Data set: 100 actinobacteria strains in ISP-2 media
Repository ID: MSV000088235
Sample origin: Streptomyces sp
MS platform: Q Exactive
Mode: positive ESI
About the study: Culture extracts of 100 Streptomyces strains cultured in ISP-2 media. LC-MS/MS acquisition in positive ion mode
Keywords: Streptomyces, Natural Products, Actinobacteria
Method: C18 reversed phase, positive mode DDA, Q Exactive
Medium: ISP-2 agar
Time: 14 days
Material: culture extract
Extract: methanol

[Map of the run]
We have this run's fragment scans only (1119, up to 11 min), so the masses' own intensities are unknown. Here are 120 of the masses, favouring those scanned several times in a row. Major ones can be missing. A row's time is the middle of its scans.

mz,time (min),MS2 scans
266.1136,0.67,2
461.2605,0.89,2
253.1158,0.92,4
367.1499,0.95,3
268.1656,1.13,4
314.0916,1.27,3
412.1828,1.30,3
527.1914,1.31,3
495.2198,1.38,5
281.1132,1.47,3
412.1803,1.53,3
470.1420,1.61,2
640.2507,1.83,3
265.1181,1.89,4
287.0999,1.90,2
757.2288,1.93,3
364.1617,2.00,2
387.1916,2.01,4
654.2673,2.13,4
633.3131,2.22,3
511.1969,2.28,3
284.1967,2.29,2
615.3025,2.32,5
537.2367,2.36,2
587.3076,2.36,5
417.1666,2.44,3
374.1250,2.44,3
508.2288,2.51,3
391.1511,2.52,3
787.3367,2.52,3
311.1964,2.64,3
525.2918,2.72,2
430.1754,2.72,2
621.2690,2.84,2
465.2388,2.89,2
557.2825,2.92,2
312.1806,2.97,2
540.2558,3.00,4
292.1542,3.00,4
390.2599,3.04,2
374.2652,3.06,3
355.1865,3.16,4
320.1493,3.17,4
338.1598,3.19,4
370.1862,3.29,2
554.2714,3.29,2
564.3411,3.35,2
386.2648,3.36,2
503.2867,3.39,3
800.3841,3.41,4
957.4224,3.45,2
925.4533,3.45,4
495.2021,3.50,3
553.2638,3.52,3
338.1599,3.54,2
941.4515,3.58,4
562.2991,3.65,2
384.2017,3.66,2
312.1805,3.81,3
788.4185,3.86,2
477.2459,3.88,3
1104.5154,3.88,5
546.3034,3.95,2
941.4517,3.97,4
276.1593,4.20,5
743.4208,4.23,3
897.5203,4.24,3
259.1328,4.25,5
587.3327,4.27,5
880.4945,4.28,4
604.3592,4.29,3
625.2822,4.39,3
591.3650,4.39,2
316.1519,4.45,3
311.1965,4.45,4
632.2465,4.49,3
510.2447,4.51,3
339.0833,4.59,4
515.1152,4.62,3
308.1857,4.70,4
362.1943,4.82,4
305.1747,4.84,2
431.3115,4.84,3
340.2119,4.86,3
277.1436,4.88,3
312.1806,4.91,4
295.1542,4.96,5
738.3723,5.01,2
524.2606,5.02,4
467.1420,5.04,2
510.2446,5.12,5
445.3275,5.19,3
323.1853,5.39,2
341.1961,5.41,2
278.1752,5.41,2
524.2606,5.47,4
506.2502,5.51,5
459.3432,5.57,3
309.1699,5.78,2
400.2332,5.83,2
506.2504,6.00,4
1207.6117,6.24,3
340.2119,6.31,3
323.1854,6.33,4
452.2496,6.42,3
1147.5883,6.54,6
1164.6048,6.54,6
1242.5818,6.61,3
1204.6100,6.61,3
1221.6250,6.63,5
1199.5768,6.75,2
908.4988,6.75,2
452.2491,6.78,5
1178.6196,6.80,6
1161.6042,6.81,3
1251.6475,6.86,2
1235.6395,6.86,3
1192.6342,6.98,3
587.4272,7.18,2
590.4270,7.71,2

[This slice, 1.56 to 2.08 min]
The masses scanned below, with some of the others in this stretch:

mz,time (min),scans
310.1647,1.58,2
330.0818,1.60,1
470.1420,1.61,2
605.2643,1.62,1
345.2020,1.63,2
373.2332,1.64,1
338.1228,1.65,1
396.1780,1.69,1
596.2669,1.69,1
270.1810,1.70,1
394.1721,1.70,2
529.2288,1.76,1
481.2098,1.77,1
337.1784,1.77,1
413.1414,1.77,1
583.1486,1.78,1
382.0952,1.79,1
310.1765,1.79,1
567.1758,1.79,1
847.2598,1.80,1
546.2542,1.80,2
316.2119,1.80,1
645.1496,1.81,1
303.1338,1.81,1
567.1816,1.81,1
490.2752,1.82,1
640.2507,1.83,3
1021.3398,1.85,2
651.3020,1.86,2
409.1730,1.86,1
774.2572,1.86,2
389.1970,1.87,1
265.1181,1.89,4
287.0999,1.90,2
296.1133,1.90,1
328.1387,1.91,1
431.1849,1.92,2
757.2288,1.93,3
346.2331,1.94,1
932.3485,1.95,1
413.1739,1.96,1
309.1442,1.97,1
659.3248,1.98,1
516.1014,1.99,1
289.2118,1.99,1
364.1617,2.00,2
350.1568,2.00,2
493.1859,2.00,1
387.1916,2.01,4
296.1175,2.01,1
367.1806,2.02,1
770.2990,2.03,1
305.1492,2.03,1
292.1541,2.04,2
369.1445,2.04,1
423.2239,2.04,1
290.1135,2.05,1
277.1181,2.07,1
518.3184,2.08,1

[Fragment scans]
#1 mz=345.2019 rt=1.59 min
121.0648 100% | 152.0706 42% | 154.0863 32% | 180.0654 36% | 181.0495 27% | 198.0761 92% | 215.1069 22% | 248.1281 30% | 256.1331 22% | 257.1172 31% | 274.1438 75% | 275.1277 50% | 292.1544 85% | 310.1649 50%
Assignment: Likely formula C16H25NO6 ([M+NH4]+, ion C16H29N2O6+). (p = 0.85).
Annotated peaks:
121.0648: C8H9O+
152.0706: C8H10NO2+
154.0863: C8H12NO2+
180.0654: C9H10NO3+
181.0495: C9H9O4+
198.0761: C9H12NO4+
215.1069: C14H15O2+
248.1281: C14H18NO3+
256.1331: C16H18NO2+
274.1438: C16H20NO3+
292.1544: C16H22NO4+ (loss of 2 H2O + NH3)
310.1649: C16H24NO5+ (loss of H2O + NH3)

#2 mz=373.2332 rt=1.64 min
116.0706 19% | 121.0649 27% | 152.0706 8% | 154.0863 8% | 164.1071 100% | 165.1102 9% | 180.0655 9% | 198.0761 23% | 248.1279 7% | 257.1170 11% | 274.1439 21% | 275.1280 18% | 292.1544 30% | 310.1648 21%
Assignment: By mass alone: 164.1071 C10H14NO+, 154.0863 C8H12NO2+, 152.0706 C8H10NO2+, 121.0649 C8H9O+, 116.0706 C5H10NO2+. Candidate ion formulas, none certain: C18H33N2O6+, score 0.25. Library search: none.

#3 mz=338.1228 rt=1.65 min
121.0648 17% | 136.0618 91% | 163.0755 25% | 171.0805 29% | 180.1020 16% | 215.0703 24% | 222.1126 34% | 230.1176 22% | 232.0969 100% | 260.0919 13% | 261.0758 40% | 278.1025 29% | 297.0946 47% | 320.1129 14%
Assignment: Ion formula C16H20NO7+; adduct and structure open. (p = 1.00).
Annotated peaks:
121.0648: C8H9O+
163.0755: C10H11O2+
171.0805: C12H11O+
180.1020: C10H14NO2+
215.0703: C13H11O3+
222.1126: C12H16NO3+
230.1176: C14H16NO2+
232.0969: C13H14NO3+
260.0919: C14H14NO4+ (loss of C2H6O3)
261.0758: C14H13O5+ (loss of C2H7NO2)
278.1025: C14H16NO5+ (loss of C2H4O2)
320.1129: C16H18NO6+ (loss of H2O)

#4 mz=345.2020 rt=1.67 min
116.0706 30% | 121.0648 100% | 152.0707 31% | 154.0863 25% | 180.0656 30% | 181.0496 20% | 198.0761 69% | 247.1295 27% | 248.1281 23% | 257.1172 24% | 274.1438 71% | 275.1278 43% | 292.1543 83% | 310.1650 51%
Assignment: Likely formula C16H25NO6 ([M+NH4]+, ion C16H29N2O6+). (p = 0.85).
Annotated peaks:
116.0706: C5H10NO2+
121.0648: C8H9O+
152.0707: C8H10NO2+
154.0863: C8H12NO2+
180.0656: C9H10NO3+
181.0496: C9H9O4+
198.0761: C9H12NO4+
247.1295: C10H19N2O5+ (loss of C6H10O)
248.1281: C14H18NO3+
274.1438: C16H20NO3+
292.1543: C16H22NO4+ (loss of 2 H2O + NH3)
310.1650: C16H24NO5+ (loss of H2O + NH3)

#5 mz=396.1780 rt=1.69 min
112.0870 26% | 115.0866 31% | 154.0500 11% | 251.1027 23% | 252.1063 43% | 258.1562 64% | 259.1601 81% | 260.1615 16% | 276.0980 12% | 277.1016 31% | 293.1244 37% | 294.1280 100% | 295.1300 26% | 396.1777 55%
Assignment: Likely formula C18H25N3O7 ([M+H]+, ion C18H26N3O7+). A better scan would help confirm this. (p = 0.74).
Annotated peaks:
112.0870: C5H10N3+
115.0866: C5H11N2O+
154.0500: C7H8NO3+
251.1027: C12H15N2O4+
276.0980: C13H14N3O4+
277.1016: C10H17N2O7+
293.1244: C15H19NO5+•
294.1280: C10H20N3O7+
396.1777: precursor
Possible structures for C18H25N3O7 [M+H]+ (probability):
Thr-Glu-Phe, CC(O)C(N)C(=O)NC(CCC(=O)O)C(=O)NC(Cc1ccccc1)C(=O)O (0.47)
Glu-Thr-Phe, CC(O)C(NC(=O)C(N)CCC(=O)O)C(=O)NC(Cc1ccccc1)C(=O)O (0.05)
something else (0.48)

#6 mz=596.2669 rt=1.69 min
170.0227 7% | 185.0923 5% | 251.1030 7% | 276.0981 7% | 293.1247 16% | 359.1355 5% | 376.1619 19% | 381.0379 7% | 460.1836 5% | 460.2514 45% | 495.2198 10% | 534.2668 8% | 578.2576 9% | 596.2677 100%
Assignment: Mass differences fit H2O to 578.2576. Candidate ion formulas, none certain: C24H42N3O14+, score 0.43. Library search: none.

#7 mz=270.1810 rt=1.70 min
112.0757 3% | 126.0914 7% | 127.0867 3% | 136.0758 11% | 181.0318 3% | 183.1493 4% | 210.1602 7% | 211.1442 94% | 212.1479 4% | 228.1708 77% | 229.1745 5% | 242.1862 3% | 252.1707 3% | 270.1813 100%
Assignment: Likely formula C13H23N3O3 ([M+H]+, ion C13H24N3O3+). (p = 0.86). Class: Carboxylic acids and derivatives.
Annotated peaks:
126.0914: C7H12NO+
136.0758: C8H10NO+
183.1493: C10H19N2O+ (loss of C3H5NO2)
210.1602: C11H20N3O+ (loss of C2H4O2)
211.1442: C11H19N2O2+ (loss of C2H5NO)
228.1708: C11H22N3O2+ (loss of C2H2O)
270.1813: precursor
Possible structures for C13H23N3O3 [M+H]+ (probability):
CC(=O)NCCCCC1NC(=O)C(C(C)C)NC1=O (in silico) (0.16)
something else (0.84)

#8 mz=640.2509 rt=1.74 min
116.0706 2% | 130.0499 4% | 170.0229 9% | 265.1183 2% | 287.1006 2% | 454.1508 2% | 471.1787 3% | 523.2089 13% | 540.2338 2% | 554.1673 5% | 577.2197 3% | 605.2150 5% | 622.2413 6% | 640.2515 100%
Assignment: Mass differences fit H2O to 622.2413, H2O + NH3 to 605.2150. By mass alone: 130.0499 C5H8NO3+, 116.0706 C5H10NO2+. Candidate ion formulas, none certain: C32H38N3O11+, score 0.28; C33H42N3O6S2+, score 0.12. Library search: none.

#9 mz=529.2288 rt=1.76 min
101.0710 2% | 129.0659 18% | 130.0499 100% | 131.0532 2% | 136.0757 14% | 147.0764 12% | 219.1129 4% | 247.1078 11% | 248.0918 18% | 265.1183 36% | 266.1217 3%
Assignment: Ion formula C26H33N4O8+; adduct and structure open. (p = 1.00).
Annotated peaks:
129.0659: C5H9N2O2+
130.0499: C5H8NO3+
136.0757: C8H10NO+
147.0764: C5H11N2O3+
247.1078: C13H15N2O3+
248.0918: C13H14NO4+
265.1183: C13H17N2O4+

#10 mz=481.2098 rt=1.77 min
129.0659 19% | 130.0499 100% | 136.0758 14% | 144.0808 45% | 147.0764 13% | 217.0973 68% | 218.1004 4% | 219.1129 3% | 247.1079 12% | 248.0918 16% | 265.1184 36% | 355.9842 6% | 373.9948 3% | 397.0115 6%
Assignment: By mass alone: 147.0764 C5H11N2O3+, 144.0808 C10H10N+, 136.0758 C8H10NO+, 130.0499 C5H8NO3+, 129.0659 C5H9N2O2+. No formula scored well. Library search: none.

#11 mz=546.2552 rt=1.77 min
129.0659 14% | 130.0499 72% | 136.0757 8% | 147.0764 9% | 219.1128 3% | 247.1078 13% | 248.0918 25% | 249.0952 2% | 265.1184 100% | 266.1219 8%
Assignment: Tentatively Phenylacetylglutamine, NC(=O)CCC(NC(=O)Cc1ccccc1)C(=O)O (C13H16N2O4, [2M+NH4]+). Another ion of the same compound would help confirm this. (p = 0.59).
Annotated peaks:
129.0659: C5H9N2O2+
130.0499: C5H8NO3+
136.0757: C8H10NO+
147.0764: C5H11N2O3+
247.1078: C13H15N2O3+
265.1184: C13H17N2O4+

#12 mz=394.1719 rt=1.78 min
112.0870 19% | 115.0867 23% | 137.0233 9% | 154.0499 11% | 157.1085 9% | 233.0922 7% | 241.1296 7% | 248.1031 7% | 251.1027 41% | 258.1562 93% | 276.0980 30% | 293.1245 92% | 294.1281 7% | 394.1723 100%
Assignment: Likely formula C17H23N5O6 ([M+H]+, ion C17H24N5O6+). (p = 0.96).
Annotated peaks:
112.0870: C5H10N3+
115.0867: C5H11N2O+
137.0233: C7H5O3+
154.0499: C7H8NO3+
157.1085: C6H13N4O+
233.0922: C12H13N2O3+
241.1296: C10H17N4O3+
248.1031: C12H14N3O3+
251.1027: C12H15N2O4+
258.1562: C10H20N5O3+
276.0980: C13H14N3O4+
293.1245: C13H17N4O4+
394.1723: precursor

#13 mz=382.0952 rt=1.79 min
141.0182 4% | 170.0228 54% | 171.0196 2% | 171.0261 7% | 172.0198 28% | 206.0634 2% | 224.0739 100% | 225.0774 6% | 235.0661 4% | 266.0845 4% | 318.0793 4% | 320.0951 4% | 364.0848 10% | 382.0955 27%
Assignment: Ion C17H20NO7S+; neutral C17H19NO7S, RDBE 9; structure open.
Annotated peaks:
141.0182: C6H5O4+
172.0198: C7H8O3S+•
224.0739: C11H14NO2S+
320.0951: C16H18NO4S+ (loss of CH2O3)
364.0848: C17H18NO6S+ (loss of H2O)
382.0955: precursor

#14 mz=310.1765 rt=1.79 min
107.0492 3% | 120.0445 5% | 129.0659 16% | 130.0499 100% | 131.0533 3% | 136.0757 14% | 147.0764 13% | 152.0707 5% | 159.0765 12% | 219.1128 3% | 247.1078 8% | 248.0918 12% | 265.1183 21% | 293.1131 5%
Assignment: Best ion formula, uncertain: C15H24N3O4+. (p = 0.89).
Annotated peaks:
120.0445: C7H6NO+
129.0659: C5H9N2O2+
130.0499: C5H8NO3+
136.0757: C8H10NO+
147.0764: C5H11N2O3+
152.0707: C8H10NO2+
159.0765: C6H11N2O3+
247.1078: C13H15N2O3+
265.1183: C13H17N2O4+ (loss of C2H7N)

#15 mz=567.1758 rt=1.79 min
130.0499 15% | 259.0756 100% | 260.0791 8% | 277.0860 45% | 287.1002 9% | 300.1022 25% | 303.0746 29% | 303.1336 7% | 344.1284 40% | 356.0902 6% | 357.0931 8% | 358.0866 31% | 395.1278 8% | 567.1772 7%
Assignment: By mass alone: 130.0499 C5H8NO3+. Candidate ion formulas, none certain: C32H27N2O8+, score 0.12. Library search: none.

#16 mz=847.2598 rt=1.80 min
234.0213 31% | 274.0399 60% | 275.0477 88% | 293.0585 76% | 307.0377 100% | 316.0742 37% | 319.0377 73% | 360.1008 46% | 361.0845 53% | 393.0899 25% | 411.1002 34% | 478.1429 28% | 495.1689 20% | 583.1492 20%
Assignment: Tentatively N6-Threonylcarbamoyladenosine, CC(O)C(NC(=O)Nc1ncnc2c1ncn2C1OC(CO)C(O)C1O)C(=O)O (C15H20N6O8, [2M+Na]+). Another ion of the same compound would help confirm this. (p = 0.62)

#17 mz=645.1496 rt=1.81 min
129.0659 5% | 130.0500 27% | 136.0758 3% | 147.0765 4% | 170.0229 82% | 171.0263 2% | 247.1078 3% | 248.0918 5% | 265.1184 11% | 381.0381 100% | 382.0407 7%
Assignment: By mass alone: 130.0500 C5H8NO3+, 129.0659 C5H9N2O2+. No formula scored well. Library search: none.

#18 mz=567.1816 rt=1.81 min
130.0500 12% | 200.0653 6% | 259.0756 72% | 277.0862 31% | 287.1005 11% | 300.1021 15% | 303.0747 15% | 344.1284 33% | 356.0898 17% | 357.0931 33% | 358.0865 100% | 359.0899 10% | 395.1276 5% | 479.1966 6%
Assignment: Appears at about the same time as scan 11, and the two masses fit one molecule, C13H16N2O4, as [2M+NH4]+ there and [2M+K]+ here. Going by this scan only: By mass alone: 130.0500 C5H8NO3+. Candidate ion formulas, none certain: C25H31N2O13+, score 0.43. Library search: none.

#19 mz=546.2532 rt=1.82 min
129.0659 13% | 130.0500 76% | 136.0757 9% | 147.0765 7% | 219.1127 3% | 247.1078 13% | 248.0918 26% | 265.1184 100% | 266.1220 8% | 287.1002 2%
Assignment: Tentatively Phenylacetylglutamine, NC(=O)CCC(NC(=O)Cc1ccccc1)C(=O)O (C13H16N2O4, [2M+NH4]+). Another ion of the same compound would help confirm this. (p = 0.70).
Annotated peaks:
129.0659: C5H9N2O2+
130.0500: C5H8NO3+
136.0757: C8H10NO+
147.0765: C5H11N2O3+
247.1078: C13H15N2O3+
265.1184: C13H17N2O4+

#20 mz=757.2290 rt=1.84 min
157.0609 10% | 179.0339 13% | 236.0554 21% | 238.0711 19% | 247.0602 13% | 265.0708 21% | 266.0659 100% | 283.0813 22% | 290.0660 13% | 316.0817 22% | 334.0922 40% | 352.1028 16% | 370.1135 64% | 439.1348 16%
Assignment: By mass alone: 157.0609 C6H9N2O3+. Candidate ion formulas, none certain: C32H41N2O19+, score 0.23. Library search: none.

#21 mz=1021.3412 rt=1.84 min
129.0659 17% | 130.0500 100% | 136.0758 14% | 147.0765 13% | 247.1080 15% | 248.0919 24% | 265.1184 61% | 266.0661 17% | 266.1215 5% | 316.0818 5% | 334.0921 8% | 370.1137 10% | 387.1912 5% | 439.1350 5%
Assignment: By mass alone: 147.0765 C5H11N2O3+, 136.0758 C8H10NO+, 130.0500 C5H8NO3+, 129.0659 C5H9N2O2+. No formula scored well. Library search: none.

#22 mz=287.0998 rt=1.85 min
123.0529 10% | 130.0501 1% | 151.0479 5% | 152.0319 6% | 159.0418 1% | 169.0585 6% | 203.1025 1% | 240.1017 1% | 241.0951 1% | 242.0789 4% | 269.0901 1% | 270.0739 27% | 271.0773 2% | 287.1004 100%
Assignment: Putatively Phenylacetylglutamine (C13H16N2O4, [M+Na]+): NC(=O)CCC(NC(=O)Cc1ccccc1)C(=O)O.
Annotated peaks:
123.0529: C4H8N2NaO+
151.0479: C5H8N2NaO2+
152.0319: C5H7NNaO3+
169.0585: C5H10N2NaO3+
270.0739: C13H13NNaO4+ (loss of NH3)
287.1004: precursor

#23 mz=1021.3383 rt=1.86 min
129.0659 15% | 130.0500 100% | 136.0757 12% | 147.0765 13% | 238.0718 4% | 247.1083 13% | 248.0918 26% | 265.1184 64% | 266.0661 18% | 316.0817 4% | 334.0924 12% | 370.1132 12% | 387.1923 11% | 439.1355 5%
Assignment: By mass alone: 147.0765 C5H11N2O3+, 130.0500 C5H8NO3+, 129.0659 C5H9N2O2+. No formula scored well. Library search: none.

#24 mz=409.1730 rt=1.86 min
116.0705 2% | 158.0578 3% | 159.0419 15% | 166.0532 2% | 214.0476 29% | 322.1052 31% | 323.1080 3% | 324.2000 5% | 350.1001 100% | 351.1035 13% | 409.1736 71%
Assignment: Ion formula C21H26N2NaO5+; adduct and structure open. Another ion of the same compound would help confirm this. (p = 0.96).
Annotated peaks:
159.0419: C8H8NaO2+
214.0476: C10H9NNaO3+
322.1052: C17H17NNaO4+ (loss of C4H9NO)
350.1001: C18H17NNaO5+ (loss of C3H9N)
409.1736: precursor

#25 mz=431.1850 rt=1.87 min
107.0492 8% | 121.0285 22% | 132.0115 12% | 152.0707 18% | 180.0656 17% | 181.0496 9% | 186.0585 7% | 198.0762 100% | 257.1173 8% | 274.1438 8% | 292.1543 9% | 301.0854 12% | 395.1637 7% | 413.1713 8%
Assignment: Likely calcium adduct ion: CaC18H34N3O4Cl+. (p = 0.57)

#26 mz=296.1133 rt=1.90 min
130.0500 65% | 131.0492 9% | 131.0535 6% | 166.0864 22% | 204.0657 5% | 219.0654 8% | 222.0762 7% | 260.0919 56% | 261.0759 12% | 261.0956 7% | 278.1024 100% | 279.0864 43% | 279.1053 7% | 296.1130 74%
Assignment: Likely formula C14H17NO6 ([M+H]+, ion C14H18NO6+). (p = 0.92).
Annotated peaks:
130.0500: C5H8NO3+
131.0492: C9H7O+
166.0864: C9H12NO2+
204.0657: C11H10NO3+ (loss of C3H8O3)
219.0654: C12H11O4+ (loss of C2H7NO2)
222.0762: C11H12NO4+ (loss of C3H6O2)
260.0919: C14H14NO4+ (loss of 2 H2O)
261.0759: C14H13O5+ (loss of H2O + NH3)
278.1024: C14H16NO5+ (loss of H2O)
279.0864: C14H15O6+ (loss of NH3)
296.1130: precursor

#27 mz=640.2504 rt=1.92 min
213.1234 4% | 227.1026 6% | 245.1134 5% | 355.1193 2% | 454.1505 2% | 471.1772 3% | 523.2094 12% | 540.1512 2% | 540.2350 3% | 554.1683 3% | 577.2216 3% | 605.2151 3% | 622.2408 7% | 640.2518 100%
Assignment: Mass differences fit H2O to 622.2408, H2O + NH3 to 605.2151. Candidate ion formulas, none certain: C29H42N3O11S+, score 0.11. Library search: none.

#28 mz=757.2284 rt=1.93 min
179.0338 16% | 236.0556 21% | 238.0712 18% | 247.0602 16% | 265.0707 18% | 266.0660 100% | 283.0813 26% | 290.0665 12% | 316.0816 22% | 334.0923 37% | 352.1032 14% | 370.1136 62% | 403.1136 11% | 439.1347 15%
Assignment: C25H46N2O22P+ fits the precursor's mass; [M+H]+ of C25H45N2O22P. Structure not assigned.
Annotated peaks:
179.0338: C9H7O4+
236.0556: C11H10NO5+
238.0712: C11H12NO5+
247.0602: C13H11O5+
265.0707: C13H13O6+
266.0660: C12H12NO6+
283.0813: C13H15O7+
290.0665: C14H12NO6+
316.0816: C16H14NO6+
334.0923: C16H16NO7+
352.1032: C16H18NO8+
370.1136: C16H20NO9+

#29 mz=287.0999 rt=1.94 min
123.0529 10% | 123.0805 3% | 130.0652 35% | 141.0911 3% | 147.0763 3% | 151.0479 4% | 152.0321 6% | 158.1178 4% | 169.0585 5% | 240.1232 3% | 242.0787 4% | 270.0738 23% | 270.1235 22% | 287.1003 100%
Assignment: Tentatively Phenylacetylglutamine, NC(=O)CCC(NC(=O)Cc1ccccc1)C(=O)O (C13H16N2O4, [M+Na]+). (p = 0.61).
Annotated peaks:
123.0529: C4H8N2NaO+
123.0805: C8H11O+
130.0652: C9H8N+
141.0911: C8H13O2+
147.0763: C5H11N2O3+
151.0479: C5H8N2NaO2+
152.0321: C5H7NNaO3+
169.0585: C5H10N2NaO3+
242.0787: C12H13NNaO3+ (loss of CH3NO)
270.0738: C13H13NNaO4+ (loss of NH3)
287.1003: precursor
Possible structures for C13H16N2O4 [M+Na]+ (probability):
Phenylacetylglutamine, NC(=O)CCC(NC(=O)Cc1ccccc1)C(=O)O (0.61)
something else (0.39)

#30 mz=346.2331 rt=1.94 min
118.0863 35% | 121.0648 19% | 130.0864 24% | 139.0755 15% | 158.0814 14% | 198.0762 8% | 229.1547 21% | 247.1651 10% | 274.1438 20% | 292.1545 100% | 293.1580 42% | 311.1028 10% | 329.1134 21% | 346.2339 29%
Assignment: Best ion formula, uncertain: C16H32N3O5+. Another ion of the same compound would help confirm this. Some main peaks are unassigned, so the spectrum may be mixed.

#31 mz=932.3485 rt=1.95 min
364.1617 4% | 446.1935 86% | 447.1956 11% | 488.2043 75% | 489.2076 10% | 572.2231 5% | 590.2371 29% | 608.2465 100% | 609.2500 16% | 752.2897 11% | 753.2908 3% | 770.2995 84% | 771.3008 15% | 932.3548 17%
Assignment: Mass differences fit C6H10O5 to 770.2995, C12H20O10 to 608.2465. No formula scored well. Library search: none.

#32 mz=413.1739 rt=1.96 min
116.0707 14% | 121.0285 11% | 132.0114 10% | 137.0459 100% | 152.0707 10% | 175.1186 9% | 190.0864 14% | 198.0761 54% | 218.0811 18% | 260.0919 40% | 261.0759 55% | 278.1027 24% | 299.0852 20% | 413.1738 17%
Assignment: By mass alone: 152.0707 C8H10NO2+, 116.0707 C5H10NO2+. No formula scored well. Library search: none.

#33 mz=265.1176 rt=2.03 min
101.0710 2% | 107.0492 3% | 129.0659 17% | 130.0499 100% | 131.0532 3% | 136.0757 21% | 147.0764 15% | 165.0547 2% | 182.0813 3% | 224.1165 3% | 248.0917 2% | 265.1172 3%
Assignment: Comes out with scan 22, and together they fit one molecule, C13H16N2O4, as [M+Na]+ there and [M+H]+ here. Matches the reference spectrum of Phenylacetylglutamine. Formula C13H16N2O4, ion [M+H]+, structure NC(=O)CCC(NC(=O)Cc1ccccc1)C(=O)O.
Annotated peaks:
101.0710: C4H9N2O+
129.0659: C5H9N2O2+
130.0499: C5H8NO3+ from *C(CCC(N)=O)C(=O)O
136.0757: C8H10NO+ from *NC(=O)Cc1ccccc1
147.0764: C5H11N2O3+ from *NC(CCC(N)=O)C(=O)O
248.0917: C13H14NO4+ (loss of NH3)
265.1172: precursor

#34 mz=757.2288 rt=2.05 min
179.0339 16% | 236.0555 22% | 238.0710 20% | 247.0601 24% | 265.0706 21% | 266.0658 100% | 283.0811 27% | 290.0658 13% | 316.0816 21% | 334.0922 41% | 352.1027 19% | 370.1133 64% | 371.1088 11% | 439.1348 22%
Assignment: Candidate ion formulas, none certain: C32H41N2O19+, score 0.17. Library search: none.

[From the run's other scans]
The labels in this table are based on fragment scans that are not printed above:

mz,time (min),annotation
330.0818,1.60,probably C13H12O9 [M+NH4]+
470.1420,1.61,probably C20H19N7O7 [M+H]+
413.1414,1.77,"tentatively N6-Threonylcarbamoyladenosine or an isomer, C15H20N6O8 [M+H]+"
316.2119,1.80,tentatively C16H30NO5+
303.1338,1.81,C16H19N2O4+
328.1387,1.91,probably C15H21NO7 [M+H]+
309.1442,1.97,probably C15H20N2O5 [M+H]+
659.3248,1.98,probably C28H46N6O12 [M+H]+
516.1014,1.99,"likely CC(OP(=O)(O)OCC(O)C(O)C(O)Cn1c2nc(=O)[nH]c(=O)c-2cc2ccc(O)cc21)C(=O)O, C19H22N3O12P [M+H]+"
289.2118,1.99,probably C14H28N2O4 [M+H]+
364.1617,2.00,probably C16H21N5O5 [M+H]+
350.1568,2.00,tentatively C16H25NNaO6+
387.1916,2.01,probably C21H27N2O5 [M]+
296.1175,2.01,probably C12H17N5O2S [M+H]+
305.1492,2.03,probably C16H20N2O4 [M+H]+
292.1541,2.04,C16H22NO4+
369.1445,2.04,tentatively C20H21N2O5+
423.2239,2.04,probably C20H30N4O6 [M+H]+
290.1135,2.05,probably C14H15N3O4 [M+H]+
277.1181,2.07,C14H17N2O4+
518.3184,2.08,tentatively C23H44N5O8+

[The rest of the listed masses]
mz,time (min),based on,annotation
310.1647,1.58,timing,probably [M+H-H2O]+ of the molecule that gives 345.2020 (C16H25NO6)
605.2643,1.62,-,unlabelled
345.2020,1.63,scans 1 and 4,probably C16H25NO6 [M+NH4]+
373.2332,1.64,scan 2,unlabelled
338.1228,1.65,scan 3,C16H20NO7+
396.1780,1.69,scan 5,probably C18H25N3O7 [M+H]+
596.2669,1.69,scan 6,unlabelled
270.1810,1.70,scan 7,probably C13H23N3O3 [M+H]+
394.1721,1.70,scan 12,probably C17H23N5O6 [M+H]+
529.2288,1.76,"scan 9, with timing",probably [2M+H]+ of the molecule that gives 546.2542 (tentatively Phenylacetylglutamine)
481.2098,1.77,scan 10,unlabelled
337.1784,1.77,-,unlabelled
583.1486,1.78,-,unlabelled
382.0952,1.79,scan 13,C17H20NO7S+
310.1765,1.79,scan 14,tentatively C15H24N3O4+
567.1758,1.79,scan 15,unlabelled
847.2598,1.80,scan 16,"tentatively N6-Threonylcarbamoyladenosine, C15H20N6O8 [2M+Na]+"
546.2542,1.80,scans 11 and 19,"tentatively Phenylacetylglutamine, C13H16N2O4 [2M+NH4]+"
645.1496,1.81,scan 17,unlabelled
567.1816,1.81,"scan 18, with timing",probably [2M+K]+ of the molecule that gives 546.2542 (tentatively Phenylacetylglutamine)
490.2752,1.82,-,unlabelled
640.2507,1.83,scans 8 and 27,unlabelled
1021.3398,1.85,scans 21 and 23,unlabelled
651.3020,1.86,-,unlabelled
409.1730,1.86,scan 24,probably C21H26N2NaO5+
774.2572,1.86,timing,probably [M+NH4]+ of the molecule that gives 757.2288 (C25H45N2O22P)
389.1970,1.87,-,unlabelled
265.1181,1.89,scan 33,"putatively Phenylacetylglutamine, C13H16N2O4 [M+H]+"
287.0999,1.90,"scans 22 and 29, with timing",probably [M+Na]+ of the molecule that gives 265.1181 (putatively Phenylacetylglutamine)
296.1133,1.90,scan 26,probably C14H17NO6 [M+H]+
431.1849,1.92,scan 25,probably a calcium adduct ion
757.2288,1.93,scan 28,probably C25H45N2O22P [M+H]+
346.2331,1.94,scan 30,tentatively C16H32N3O5+ (the spectrum may be mixed)
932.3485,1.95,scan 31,unlabelled
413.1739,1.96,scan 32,unlabelled
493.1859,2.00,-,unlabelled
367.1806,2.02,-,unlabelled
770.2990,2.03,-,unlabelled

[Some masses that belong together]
- At 1.63 min, 2 masses probably come from one molecule, C16H25NO6: 345.2020 [M+NH4]+ and 310.1647 [M+H-H2O]+.
- At 1.80 min, 3 masses probably come from one molecule, tentatively Phenylacetylglutamine (C13H16N2O4): 546.2542 [2M+NH4]+, 529.2288 [2M+H]+ and 567.1816 [2M+K]+.
- At 1.89 min, 2 masses probably come from one molecule, putatively Phenylacetylglutamine (C13H16N2O4): 265.1181 [M+H]+ and 287.0999 [M+Na]+.
- At 1.93 min, 2 masses probably come from one molecule, C25H45N2O22P: 757.2288 [M+H]+ and 774.2572 [M+NH4]+.